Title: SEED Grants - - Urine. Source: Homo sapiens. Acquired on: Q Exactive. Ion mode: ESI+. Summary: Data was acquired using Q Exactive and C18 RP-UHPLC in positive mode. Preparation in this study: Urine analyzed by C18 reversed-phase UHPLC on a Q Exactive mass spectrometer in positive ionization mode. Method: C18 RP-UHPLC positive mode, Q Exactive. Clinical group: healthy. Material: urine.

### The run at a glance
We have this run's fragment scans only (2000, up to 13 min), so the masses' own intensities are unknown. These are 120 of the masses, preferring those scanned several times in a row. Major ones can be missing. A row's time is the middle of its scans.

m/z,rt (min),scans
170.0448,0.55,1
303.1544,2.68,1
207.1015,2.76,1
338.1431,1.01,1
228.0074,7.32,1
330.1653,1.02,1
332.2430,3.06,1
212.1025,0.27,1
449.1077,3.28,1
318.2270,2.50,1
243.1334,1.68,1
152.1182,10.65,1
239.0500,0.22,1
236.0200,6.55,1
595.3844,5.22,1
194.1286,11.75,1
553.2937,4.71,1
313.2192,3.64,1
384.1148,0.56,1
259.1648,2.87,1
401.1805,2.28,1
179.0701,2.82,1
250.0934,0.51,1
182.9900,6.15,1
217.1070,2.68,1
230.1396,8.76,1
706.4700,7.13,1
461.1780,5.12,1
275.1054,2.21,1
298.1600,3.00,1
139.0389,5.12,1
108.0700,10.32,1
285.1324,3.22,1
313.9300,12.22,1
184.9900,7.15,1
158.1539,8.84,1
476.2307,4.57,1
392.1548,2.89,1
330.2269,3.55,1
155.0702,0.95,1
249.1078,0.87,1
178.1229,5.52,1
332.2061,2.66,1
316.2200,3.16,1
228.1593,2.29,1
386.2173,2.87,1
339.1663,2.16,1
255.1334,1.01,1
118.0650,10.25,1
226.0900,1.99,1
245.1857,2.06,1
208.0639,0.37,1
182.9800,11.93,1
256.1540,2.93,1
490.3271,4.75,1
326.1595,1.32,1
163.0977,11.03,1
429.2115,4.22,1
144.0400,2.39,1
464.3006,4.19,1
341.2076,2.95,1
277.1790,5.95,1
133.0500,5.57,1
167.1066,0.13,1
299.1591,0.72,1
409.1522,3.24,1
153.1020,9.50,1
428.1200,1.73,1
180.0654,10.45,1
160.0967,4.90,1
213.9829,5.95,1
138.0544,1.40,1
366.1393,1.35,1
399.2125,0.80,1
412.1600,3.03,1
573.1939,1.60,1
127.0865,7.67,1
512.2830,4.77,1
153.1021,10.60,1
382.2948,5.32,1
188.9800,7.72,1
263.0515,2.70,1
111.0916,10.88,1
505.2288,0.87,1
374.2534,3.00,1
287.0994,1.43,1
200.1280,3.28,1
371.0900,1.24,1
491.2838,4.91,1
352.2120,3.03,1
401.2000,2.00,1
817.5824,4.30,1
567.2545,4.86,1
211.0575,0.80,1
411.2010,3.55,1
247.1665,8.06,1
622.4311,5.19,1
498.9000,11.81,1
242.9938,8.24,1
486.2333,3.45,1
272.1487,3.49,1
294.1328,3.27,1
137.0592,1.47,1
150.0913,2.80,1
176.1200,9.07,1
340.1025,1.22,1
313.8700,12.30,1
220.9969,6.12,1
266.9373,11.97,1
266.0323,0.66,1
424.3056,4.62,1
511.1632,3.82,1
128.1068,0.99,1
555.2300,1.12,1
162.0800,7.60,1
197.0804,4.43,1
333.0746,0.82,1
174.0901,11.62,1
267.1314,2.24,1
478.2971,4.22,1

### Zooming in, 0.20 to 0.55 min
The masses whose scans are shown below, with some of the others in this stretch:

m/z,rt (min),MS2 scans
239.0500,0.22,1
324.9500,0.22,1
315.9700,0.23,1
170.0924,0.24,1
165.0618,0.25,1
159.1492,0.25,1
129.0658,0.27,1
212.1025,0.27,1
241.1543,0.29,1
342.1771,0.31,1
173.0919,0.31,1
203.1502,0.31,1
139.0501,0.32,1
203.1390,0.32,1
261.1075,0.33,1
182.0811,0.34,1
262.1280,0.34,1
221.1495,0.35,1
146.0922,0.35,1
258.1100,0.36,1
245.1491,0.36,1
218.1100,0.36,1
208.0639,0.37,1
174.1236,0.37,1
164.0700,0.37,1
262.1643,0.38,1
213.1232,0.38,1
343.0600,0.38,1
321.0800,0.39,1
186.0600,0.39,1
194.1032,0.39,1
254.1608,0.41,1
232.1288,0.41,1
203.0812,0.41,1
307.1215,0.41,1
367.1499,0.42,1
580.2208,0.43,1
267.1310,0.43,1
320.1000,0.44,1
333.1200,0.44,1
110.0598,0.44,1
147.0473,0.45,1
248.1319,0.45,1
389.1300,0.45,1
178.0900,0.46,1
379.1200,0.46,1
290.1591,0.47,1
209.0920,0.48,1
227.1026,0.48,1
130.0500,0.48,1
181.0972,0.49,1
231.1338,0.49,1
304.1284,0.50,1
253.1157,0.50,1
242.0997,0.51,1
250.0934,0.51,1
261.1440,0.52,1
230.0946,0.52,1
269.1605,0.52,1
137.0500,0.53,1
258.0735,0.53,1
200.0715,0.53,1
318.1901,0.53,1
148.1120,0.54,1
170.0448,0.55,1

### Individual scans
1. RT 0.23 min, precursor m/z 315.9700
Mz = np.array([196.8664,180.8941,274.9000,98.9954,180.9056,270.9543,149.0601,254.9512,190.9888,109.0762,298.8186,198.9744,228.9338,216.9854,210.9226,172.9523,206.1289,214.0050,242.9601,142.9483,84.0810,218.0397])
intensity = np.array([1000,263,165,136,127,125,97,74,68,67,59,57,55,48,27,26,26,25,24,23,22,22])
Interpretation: Likely inorganic or metal-containing ion. Confidence 0.80.

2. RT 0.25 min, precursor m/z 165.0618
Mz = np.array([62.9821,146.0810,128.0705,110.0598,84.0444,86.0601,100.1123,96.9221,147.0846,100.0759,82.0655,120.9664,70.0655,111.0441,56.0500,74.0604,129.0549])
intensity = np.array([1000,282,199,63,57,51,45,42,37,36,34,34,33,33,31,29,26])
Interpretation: By mass alone: 128.0705 C6H10NO2+, 86.0601 C4H8NO+, 84.0444 C4H6NO+.

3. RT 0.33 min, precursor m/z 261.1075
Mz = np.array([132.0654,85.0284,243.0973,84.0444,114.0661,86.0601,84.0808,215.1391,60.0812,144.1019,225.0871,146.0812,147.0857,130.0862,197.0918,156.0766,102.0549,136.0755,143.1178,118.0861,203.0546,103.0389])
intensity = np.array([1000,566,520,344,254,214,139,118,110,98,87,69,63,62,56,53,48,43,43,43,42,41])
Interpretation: [M+H]+ of C10H16N2O6; a weak lead is gamma-Glutamylhydroxyproline, NC(CCC(=O)N1CC(O)CC1C(=O)O)C(=O)O or something close to it. Confidence 0.50.
Peak assignments: 243.0973 C10H15N2O5+; 225.0871 C10H13N2O4+; 203.0546 C8H11O6+; 197.0918 C9H13N2O3+; 146.0812 C6H12NO3+; 144.1019 C7H14NO2+; 143.1178 C7H15N2O+; 136.0755 C8H10NO+; 132.0654 C5H10NO3+; 130.0862 C6H12NO2+; 118.0861 C5H12NO2+; 103.0389 C4H7O3+; 102.0549 C4H8NO2+; 86.0601 C4H8NO+; 85.0284 C4H5O2+; 84.0808 C5H10N+; 84.0444 C4H6NO+; 60.0812 C3H10N+

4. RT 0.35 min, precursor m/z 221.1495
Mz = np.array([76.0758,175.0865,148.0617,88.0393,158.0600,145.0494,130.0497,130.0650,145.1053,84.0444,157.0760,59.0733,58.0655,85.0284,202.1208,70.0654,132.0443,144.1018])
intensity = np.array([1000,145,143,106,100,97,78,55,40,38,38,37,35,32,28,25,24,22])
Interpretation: Ion formula probably C9H21N2O4+. Confidence 0.86.
Peak assignments: 88.0393 C3H6NO2+; 76.0758 C3H10NO+

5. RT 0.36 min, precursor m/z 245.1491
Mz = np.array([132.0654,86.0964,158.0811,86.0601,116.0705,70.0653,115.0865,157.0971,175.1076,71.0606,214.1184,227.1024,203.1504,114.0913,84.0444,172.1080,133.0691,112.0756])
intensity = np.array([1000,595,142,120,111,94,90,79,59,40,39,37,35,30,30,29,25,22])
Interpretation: [M+H]+ of C11H20N2O4; a weak lead is CC(C)CC(N)C(=O)N1CC(O)CC1C(=O)O or something close to it. Confidence 0.67. Likely class: Carboxylic acids and derivatives.
Peak assignments: 175.1076 C7H15N2O3+; 158.0811 C7H12NO3+; 157.0971 C7H13N2O2+; 132.0654 C5H10NO3+; 116.0705 C5H10NO2+; 115.0865 C5H11N2O+; 86.0964 C5H12N+; 86.0601 C4H8NO+; 71.0606 C3H7N2+; 70.0653 C4H8N+

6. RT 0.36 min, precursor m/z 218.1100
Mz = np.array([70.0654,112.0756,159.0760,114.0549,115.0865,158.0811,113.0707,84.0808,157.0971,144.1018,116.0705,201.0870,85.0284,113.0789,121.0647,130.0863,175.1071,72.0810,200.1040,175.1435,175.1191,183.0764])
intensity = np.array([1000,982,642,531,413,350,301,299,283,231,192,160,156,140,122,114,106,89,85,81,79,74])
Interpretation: By mass alone: 157.0971 C7H13N2O2+, 144.1018 C7H14NO2+.

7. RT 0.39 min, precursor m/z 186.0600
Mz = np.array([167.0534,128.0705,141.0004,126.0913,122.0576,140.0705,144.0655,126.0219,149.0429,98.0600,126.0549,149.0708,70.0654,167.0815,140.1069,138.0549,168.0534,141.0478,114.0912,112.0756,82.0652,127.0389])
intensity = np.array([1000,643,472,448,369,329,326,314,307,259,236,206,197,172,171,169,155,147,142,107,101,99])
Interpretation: By mass alone: 140.0705 C7H10NO2+, 138.0549 C7H8NO2+, 128.0705 C6H10NO2+, 126.0913 C7H12NO+, 126.0549 C6H8NO2+, 114.0912 C6H12NO+, 112.0756 C6H10NO+, 98.0600 C5H8NO+, 82.0652 C5H8N+, 70.0654 C4H8N+. Commonly read as 70.0654 (proline immonium), though other structures fit.

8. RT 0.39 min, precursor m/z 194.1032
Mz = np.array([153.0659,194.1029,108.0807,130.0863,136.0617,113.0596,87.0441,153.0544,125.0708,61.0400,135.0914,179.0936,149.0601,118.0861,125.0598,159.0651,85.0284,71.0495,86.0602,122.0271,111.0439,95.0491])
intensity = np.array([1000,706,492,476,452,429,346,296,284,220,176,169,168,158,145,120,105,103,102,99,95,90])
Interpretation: The ion is C8H12N5O+. A better scan would help confirm this.

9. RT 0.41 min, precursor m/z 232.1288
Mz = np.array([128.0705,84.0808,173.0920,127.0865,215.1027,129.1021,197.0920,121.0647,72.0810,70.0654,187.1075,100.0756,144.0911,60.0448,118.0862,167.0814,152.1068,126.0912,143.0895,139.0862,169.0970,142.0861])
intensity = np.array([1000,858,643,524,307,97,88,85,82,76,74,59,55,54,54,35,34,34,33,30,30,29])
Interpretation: [M+H]+ of C9H17N3O4; best candidate, uncertain: N-acetylhomocitrulline, CC(=O)NC(CCCCNC(N)=O)C(=O)O. Confidence 0.58. Likely class: Carboxylic acids and derivatives.
Peak assignments: 215.1027 C9H15N2O4+; 197.0920 C9H13N2O3+; 187.1075 C8H15N2O3+; 173.0920 C7H13N2O3+; 129.1021 C6H13N2O+; 128.0705 C6H10NO2+; 127.0865 C6H11N2O+; 121.0647 C8H9O+; 118.0862 C5H12NO2+; 100.0756 C5H10NO+; 84.0808 C5H10N+; 72.0810 C4H10N+; 70.0654 C4H8N+; 60.0448 C2H6NO+
Structure candidates for C9H17N3O4 [M+H]+, most likely first: N-acetylhomocitrulline, CC(=O)NC(CCCCNC(N)=O)C(=O)O, p=0.58; 6-acetamido-2-(carbamoylamino)hexanoic acid, CC(=O)NCCCCC(NC(N)=O)C(=O)O, p=0.04; not listed, p=0.38

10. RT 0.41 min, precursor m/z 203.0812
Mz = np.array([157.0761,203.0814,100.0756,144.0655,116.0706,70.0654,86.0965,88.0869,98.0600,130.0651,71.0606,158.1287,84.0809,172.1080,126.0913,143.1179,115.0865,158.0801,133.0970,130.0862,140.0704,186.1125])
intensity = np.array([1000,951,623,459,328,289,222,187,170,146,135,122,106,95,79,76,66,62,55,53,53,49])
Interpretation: The ion is C11H11N2O2+.

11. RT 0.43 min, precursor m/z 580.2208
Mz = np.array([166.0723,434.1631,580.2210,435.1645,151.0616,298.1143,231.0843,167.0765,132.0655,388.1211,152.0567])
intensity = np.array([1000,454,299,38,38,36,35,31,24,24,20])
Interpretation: The ion is C22H39NNaO15+. Another ion of the same compound would help confirm this.

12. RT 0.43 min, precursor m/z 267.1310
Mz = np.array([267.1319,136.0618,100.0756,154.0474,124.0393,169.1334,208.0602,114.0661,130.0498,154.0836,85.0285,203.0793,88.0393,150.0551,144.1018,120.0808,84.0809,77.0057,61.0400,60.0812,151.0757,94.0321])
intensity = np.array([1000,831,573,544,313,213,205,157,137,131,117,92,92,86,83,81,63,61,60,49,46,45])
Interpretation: Elutes with scan 5, and together they fit one molecule, C11H20N2O4, as [M+H]+ there and [M+Na]+ here. So this ion is probably C11H20N2NaO4+.
Peak assignments: 267.1319 precursor; 169.1334 C9H17N2O+; 154.0836 C6H13NNaO2+; 154.0474 C5H9NNaO3+; 151.0757 C9H11O2+; 150.0551 C8H8NO2+; 144.1018 C7H14NO2+; 130.0498 C5H8NO3+; 124.0393 C6H6NO2+; 120.0808 C8H10N+; 100.0756 C5H10NO+; 88.0393 C3H6NO2+; 85.0285 C4H5O2+; 84.0809 C5H10N+; 60.0812 C3H10N+

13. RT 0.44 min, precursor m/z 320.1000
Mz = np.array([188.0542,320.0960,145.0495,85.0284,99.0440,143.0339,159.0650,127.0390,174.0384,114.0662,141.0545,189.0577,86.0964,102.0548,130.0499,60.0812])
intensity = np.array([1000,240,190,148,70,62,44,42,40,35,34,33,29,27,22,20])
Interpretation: By mass alone: 99.0440 C5H7O2+, 85.0284 C4H5O2+.

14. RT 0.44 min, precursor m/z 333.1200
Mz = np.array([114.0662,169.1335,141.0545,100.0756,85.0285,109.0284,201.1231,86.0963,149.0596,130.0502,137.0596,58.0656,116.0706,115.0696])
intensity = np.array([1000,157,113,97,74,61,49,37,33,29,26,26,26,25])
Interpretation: By mass alone: 169.1335 C9H17N2O+, 141.0545 C7H9O3+, 114.0662 C4H8N3O+, 109.0284 C6H5O2+, 100.0756 C5H10NO+, 85.0285 C4H5O2+.

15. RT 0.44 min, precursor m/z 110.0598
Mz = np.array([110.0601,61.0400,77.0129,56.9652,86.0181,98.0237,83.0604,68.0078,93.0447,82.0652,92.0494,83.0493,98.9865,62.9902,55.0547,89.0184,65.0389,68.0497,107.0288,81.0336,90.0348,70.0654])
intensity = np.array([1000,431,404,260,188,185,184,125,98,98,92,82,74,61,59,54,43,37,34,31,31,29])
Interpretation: Ion formula probably C6H8NO+. Much of the strong signal is not assigned to this ion.

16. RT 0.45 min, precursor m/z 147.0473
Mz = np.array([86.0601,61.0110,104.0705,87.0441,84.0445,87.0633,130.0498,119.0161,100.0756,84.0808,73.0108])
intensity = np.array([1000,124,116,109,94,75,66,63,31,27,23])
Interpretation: The ion is C6H11O2S+. Another ion of the same compound would help confirm this. Much of the strong signal is not assigned to this ion.

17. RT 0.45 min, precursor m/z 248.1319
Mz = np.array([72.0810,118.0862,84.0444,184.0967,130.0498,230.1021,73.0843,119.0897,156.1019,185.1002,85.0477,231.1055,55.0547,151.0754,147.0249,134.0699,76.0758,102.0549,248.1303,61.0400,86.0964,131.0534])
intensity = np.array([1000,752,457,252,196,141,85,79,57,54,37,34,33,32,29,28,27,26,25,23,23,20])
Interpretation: [M+H]+ of C10H18N2O5; best candidate, uncertain: gamma-glutamylvaline, CC(C)C(NC(=O)CCC(N)C(=O)O)C(=O)O. Confidence 0.65. Likely class: Carboxylic acids and derivatives. The selected precursor is its M+1 isotope peak.

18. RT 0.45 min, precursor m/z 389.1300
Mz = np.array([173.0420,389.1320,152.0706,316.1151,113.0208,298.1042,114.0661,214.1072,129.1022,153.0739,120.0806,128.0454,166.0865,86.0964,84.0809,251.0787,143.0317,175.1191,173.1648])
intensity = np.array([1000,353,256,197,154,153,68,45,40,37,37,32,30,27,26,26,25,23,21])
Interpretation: [M+Na]+ of C17H22N2O7; a weak lead is O=C(O)C1Cc2c([nH]c3ccccc23)C(C(O)C(O)C(O)C(O)CO)N1 or something close to it. Confidence 0.51.
Peak assignments: 389.1320 precursor; 316.1151 C15H19NNaO5+; 298.1042 C15H17NNaO4+; 214.1072 C10H16NO4+; 173.0420 C5H10NaO5+; 152.0706 C8H10NO2+; 129.1022 C6H13N2O+; 113.0208 C3H6NaO3+
Structure candidates for C17H22N2O7 [M+Na]+, most likely first: O=C(O)C1Cc2c([nH]c3ccccc23)C(C(O)C(O)C(O)C(O)CO)N1, p=0.38; Tryptophan 2-C-mannoside, NC(Cc1c(C2OC(CO)C(O)C(O)C2O)[nH]c2ccccc12)C(=O)O, p=0.10; not listed, p=0.52

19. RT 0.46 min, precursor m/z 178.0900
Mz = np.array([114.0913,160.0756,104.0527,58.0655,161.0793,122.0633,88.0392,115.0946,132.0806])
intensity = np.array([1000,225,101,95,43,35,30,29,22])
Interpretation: Ion formula probably C7H16NO2S+. Confidence 0.68.
Peak assignments: 114.0913 C6H12NO+; 104.0527 C4H10NS+; 58.0655 C3H8N+

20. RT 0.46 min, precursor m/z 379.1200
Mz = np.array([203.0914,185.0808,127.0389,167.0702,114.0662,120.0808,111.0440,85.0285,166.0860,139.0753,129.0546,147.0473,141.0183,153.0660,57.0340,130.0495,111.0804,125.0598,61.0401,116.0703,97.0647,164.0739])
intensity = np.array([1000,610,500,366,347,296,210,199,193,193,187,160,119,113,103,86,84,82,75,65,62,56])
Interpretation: By mass alone: 153.0660 C7H9N2O2+, 141.0183 C6H5O4+, 130.0495 C5H8NO3+, 129.0546 C6H9O3+, 127.0389 C6H7O3+, 125.0598 C7H9O2+, 120.0808 C8H10N+, 116.0703 C5H10NO2+, 114.0662 C4H8N3O+, 111.0804 C7H11O+, 111.0440 C6H7O2+, 97.0647 C6H9O+, 85.0285 C4H5O2+, 57.0340 C3H5O+. Commonly read as 120.0808 (phenylalanine immonium), though other structures fit.

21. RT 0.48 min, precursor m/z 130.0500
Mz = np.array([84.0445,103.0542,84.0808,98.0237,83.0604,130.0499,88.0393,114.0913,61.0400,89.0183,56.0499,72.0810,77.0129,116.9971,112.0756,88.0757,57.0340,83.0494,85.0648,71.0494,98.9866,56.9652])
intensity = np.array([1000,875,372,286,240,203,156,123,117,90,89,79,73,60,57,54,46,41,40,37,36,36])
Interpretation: Likely formula C5H7NO3 ([M+H]+, ion C5H8NO3+).

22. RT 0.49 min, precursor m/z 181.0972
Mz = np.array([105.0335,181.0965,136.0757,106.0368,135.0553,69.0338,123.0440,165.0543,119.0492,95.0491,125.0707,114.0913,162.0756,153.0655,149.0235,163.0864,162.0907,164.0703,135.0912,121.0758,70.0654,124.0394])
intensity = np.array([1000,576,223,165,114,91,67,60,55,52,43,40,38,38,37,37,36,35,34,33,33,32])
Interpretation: The ion is C9H13N2O2+. May be an in-source fragment. Confidence 0.98.
Peak assignments: 181.0965 precursor; 136.0757 C8H10NO+; 135.0553 C7H7N2O+; 125.0707 C6H9N2O+; 123.0440 C7H7O2+; 119.0492 C8H7O+; 114.0913 C6H12NO+; 105.0335 C7H5O+; 95.0491 C6H7O+; 69.0338 C4H5O+

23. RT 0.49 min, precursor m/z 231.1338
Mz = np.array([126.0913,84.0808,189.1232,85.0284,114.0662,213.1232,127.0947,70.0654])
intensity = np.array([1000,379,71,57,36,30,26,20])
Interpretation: [M+H]+ of C10H18N2O4, probably N,N'-Diacetyl-lysine, CC(=O)NCCCCC(NC(C)=O)C(=O)O. Confidence 0.77. Likely class: Carboxylic acids and derivatives.
Peak assignments: 189.1232 C8H17N2O3+; 126.0913 C7H12NO+; 85.0284 C4H5O2+; 84.0808 C5H10N+
Structure candidates for C10H18N2O4 [M+H]+, most likely first: N,N'-Diacetyl-lysine, CC(=O)NCCCCC(NC(C)=O)C(=O)O, p=0.77; not listed, p=0.23

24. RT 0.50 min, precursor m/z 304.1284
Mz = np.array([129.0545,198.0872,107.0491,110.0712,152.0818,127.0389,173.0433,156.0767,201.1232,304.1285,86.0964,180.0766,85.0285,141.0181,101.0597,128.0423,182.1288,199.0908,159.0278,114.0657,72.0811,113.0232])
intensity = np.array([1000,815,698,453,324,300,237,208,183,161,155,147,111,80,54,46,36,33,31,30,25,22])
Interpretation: Candidate ion formulas, none certain: C15H18N3O4+ 0.54. If right, neutral C15H17N3O4, [M+H]+. If C15H18N3O4+: peaks explained: 198.0872 C8H12N3O3+, 180.0766 C8H10N3O2+, 156.0767 C6H10N3O2+, 152.0818 C7H10N3O+, 141.0181 C6H5O4+, 129.0545 C6H9O3+, 127.0389 C6H7O3+, 110.0712 C5H8N3+, 107.0491 C7H7O+, 101.0597 C5H9O2+, 86.0964 C5H12N+, 85.0285 C4H5O2+.

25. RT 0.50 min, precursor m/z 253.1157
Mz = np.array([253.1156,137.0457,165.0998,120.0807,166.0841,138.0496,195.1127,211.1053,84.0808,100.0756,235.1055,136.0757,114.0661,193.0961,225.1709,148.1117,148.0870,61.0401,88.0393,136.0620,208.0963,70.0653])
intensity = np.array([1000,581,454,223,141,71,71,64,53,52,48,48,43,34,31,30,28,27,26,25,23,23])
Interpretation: Elutes with scan 23, and together they fit one molecule, C10H18N2O4, as [M+H]+ there and [M+Na]+ here. That would make the ion C10H18N2NaO4+.
Peak assignments: 253.1156 precursor; 235.1055 C10H16N2NaO3+; 211.1053 C8H16N2NaO3+; 195.1127 C10H15N2O2+; 166.0841 C7H13NNaO2+; 165.0998 C7H14N2NaO+; 136.0757 C8H10NO+; 120.0807 C8H10N+; 100.0756 C5H10NO+; 88.0393 C3H6NO2+; 84.0808 C5H10N+
Structure candidates for C10H18N2O4 [M+Na]+, most likely first: N,N'-Diacetyl-lysine, CC(=O)NCCCCC(NC(C)=O)C(=O)O, p=0.49; not listed, p=0.51

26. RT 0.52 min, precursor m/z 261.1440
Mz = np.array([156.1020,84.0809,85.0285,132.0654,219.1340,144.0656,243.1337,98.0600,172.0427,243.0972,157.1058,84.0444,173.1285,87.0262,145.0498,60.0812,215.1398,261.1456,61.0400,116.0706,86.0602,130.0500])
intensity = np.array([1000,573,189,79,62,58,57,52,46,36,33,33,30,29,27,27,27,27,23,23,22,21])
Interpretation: Likely formula C11H20N2O5 ([M+H]+, ion C11H21N2O5+). Confidence 0.95.
Peak assignments: 261.1456 precursor; 243.1337 C11H19N2O4+; 219.1340 C9H19N2O4+; 156.1020 C8H14NO2+; 144.0656 C6H10NO3+; 132.0654 C5H10NO3+; 98.0600 C5H8NO+; 85.0285 C4H5O2+; 84.0809 C5H10N+
Structure candidates for C11H20N2O5 [M+H]+, most likely first: CC(=O)NC(CCCCNC(C)C(=O)O)C(=O)O, p=0.07; CC(=O)NC(CCCCNC(=O)C(C)O)C(=O)O (in silico), p=0.03; not listed, p=0.90

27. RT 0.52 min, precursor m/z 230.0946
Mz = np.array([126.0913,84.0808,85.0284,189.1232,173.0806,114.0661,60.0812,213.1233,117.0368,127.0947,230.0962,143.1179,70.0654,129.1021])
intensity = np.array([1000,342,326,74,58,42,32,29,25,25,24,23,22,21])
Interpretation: Candidate ion formulas, none certain: C9H16N3O2S+ 0.52. If right, neutral C9H15N3O2S, [M+H]+. If C9H16N3O2S+: fragment formulas: 126.0913 C7H12NO+, 114.0661 C4H8N3O+, 85.0284 C4H5O2+, 84.0808 C5H10N+.

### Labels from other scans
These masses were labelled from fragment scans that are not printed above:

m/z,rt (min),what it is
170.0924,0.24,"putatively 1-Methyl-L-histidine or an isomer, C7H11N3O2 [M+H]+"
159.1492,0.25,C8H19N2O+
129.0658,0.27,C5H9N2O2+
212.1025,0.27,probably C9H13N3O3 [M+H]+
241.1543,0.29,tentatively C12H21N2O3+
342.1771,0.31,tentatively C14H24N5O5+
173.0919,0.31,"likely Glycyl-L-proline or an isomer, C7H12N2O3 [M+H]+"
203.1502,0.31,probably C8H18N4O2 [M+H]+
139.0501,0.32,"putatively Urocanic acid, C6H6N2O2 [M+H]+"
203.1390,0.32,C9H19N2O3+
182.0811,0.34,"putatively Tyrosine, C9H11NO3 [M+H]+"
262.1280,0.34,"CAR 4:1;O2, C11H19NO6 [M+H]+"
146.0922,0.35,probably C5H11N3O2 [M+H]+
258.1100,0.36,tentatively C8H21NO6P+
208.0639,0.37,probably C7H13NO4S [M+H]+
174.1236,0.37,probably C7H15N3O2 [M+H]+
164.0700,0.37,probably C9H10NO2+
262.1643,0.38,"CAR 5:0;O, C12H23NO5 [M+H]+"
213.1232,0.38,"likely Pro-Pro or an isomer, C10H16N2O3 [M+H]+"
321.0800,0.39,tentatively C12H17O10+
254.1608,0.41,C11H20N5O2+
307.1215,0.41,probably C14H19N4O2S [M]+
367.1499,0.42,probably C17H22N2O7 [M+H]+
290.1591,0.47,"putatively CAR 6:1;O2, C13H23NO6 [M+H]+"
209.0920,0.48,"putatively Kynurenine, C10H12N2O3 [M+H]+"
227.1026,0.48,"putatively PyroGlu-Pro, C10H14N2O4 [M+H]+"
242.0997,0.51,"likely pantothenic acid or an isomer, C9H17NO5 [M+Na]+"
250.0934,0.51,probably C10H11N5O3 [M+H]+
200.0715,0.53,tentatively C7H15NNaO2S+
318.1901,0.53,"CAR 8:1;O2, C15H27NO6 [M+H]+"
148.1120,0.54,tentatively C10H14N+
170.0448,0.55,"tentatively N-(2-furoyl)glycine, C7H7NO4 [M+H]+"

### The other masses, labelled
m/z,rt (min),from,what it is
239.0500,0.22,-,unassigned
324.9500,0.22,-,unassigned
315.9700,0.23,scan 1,probably an inorganic or metal-containing ion
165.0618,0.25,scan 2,unassigned
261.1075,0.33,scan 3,"tentatively gamma-Glutamylhydroxyproline or an isomer, C10H16N2O6 [M+H]+"
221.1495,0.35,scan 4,tentatively C9H21N2O4+
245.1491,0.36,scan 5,"tentatively CC(C)CC(N)C(=O)N1CC(O)CC1C(=O)O or an isomer, C11H20N2O4 [M+H]+"
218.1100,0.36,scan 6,unassigned
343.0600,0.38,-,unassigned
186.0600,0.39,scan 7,unassigned
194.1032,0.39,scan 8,probably C8H12N5O+
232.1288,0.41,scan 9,"tentatively N-acetylhomocitrulline, C9H17N3O4 [M+H]+"
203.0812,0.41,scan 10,probably C11H11N2O2+
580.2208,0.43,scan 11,probably C22H39NNaO15+
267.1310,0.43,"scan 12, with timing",probably [M+Na]+ of the molecule that gives 245.1491 (tentatively CC(C)CC(N)C(=O)N1CC(O)CC1C(=O)O or an isomer)
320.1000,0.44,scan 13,unassigned
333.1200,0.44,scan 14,unassigned
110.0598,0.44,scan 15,tentatively C6H8NO+ (the spectrum may be mixed)
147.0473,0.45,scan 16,probably C6H11O2S+ (the spectrum may be mixed)
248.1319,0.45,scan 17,perhaps an isotope peak of C10H19N2O5+
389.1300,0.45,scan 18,"tentatively O=C(O)C1Cc2c([nH]c3ccccc23)C(C(O)C(O)C(O)C(O)CO)N1 or an isomer, C17H22N2O7 [M+Na]+"
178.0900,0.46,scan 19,tentatively C7H16NO2S+
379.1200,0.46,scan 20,unassigned
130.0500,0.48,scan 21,probably C5H7NO3 [M+H]+
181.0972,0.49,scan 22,C9H13N2O2+
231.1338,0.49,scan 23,"likely N,N'-Diacetyl-lysine, C10H18N2O4 [M+H]+"
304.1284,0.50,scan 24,unassigned
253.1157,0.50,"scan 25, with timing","probably [M+Na]+ of the molecule that gives 231.1338 (likely N,N'-Diacetyl-lysine)"
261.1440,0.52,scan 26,probably C11H20N2O5 [M+H]+
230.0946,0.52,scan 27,unassigned
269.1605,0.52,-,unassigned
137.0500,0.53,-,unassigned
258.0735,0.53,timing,probably [M+K]+ of the molecule that gives 242.0997 (likely pantothenic acid or an isomer)

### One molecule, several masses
- At 0.36 min, 2 masses probably come from one molecule, tentatively CC(C)CC(N)C(=O)N1CC(O)CC1C(=O)O or an isomer (C11H20N2O4): 245.1491 [M+H]+ and 267.1310 [M+Na]+.
- At 0.49 min, 2 masses probably come from one molecule, likely N,N'-Diacetyl-lysine (C10H18N2O4): 231.1338 [M+H]+ and 253.1157 [M+Na]+.
- At 0.51 min, 2 masses probably come from one molecule, likely pantothenic acid or an isomer (C9H17NO5): 242.0997 [M+Na]+ and 258.0735 [M+K]+.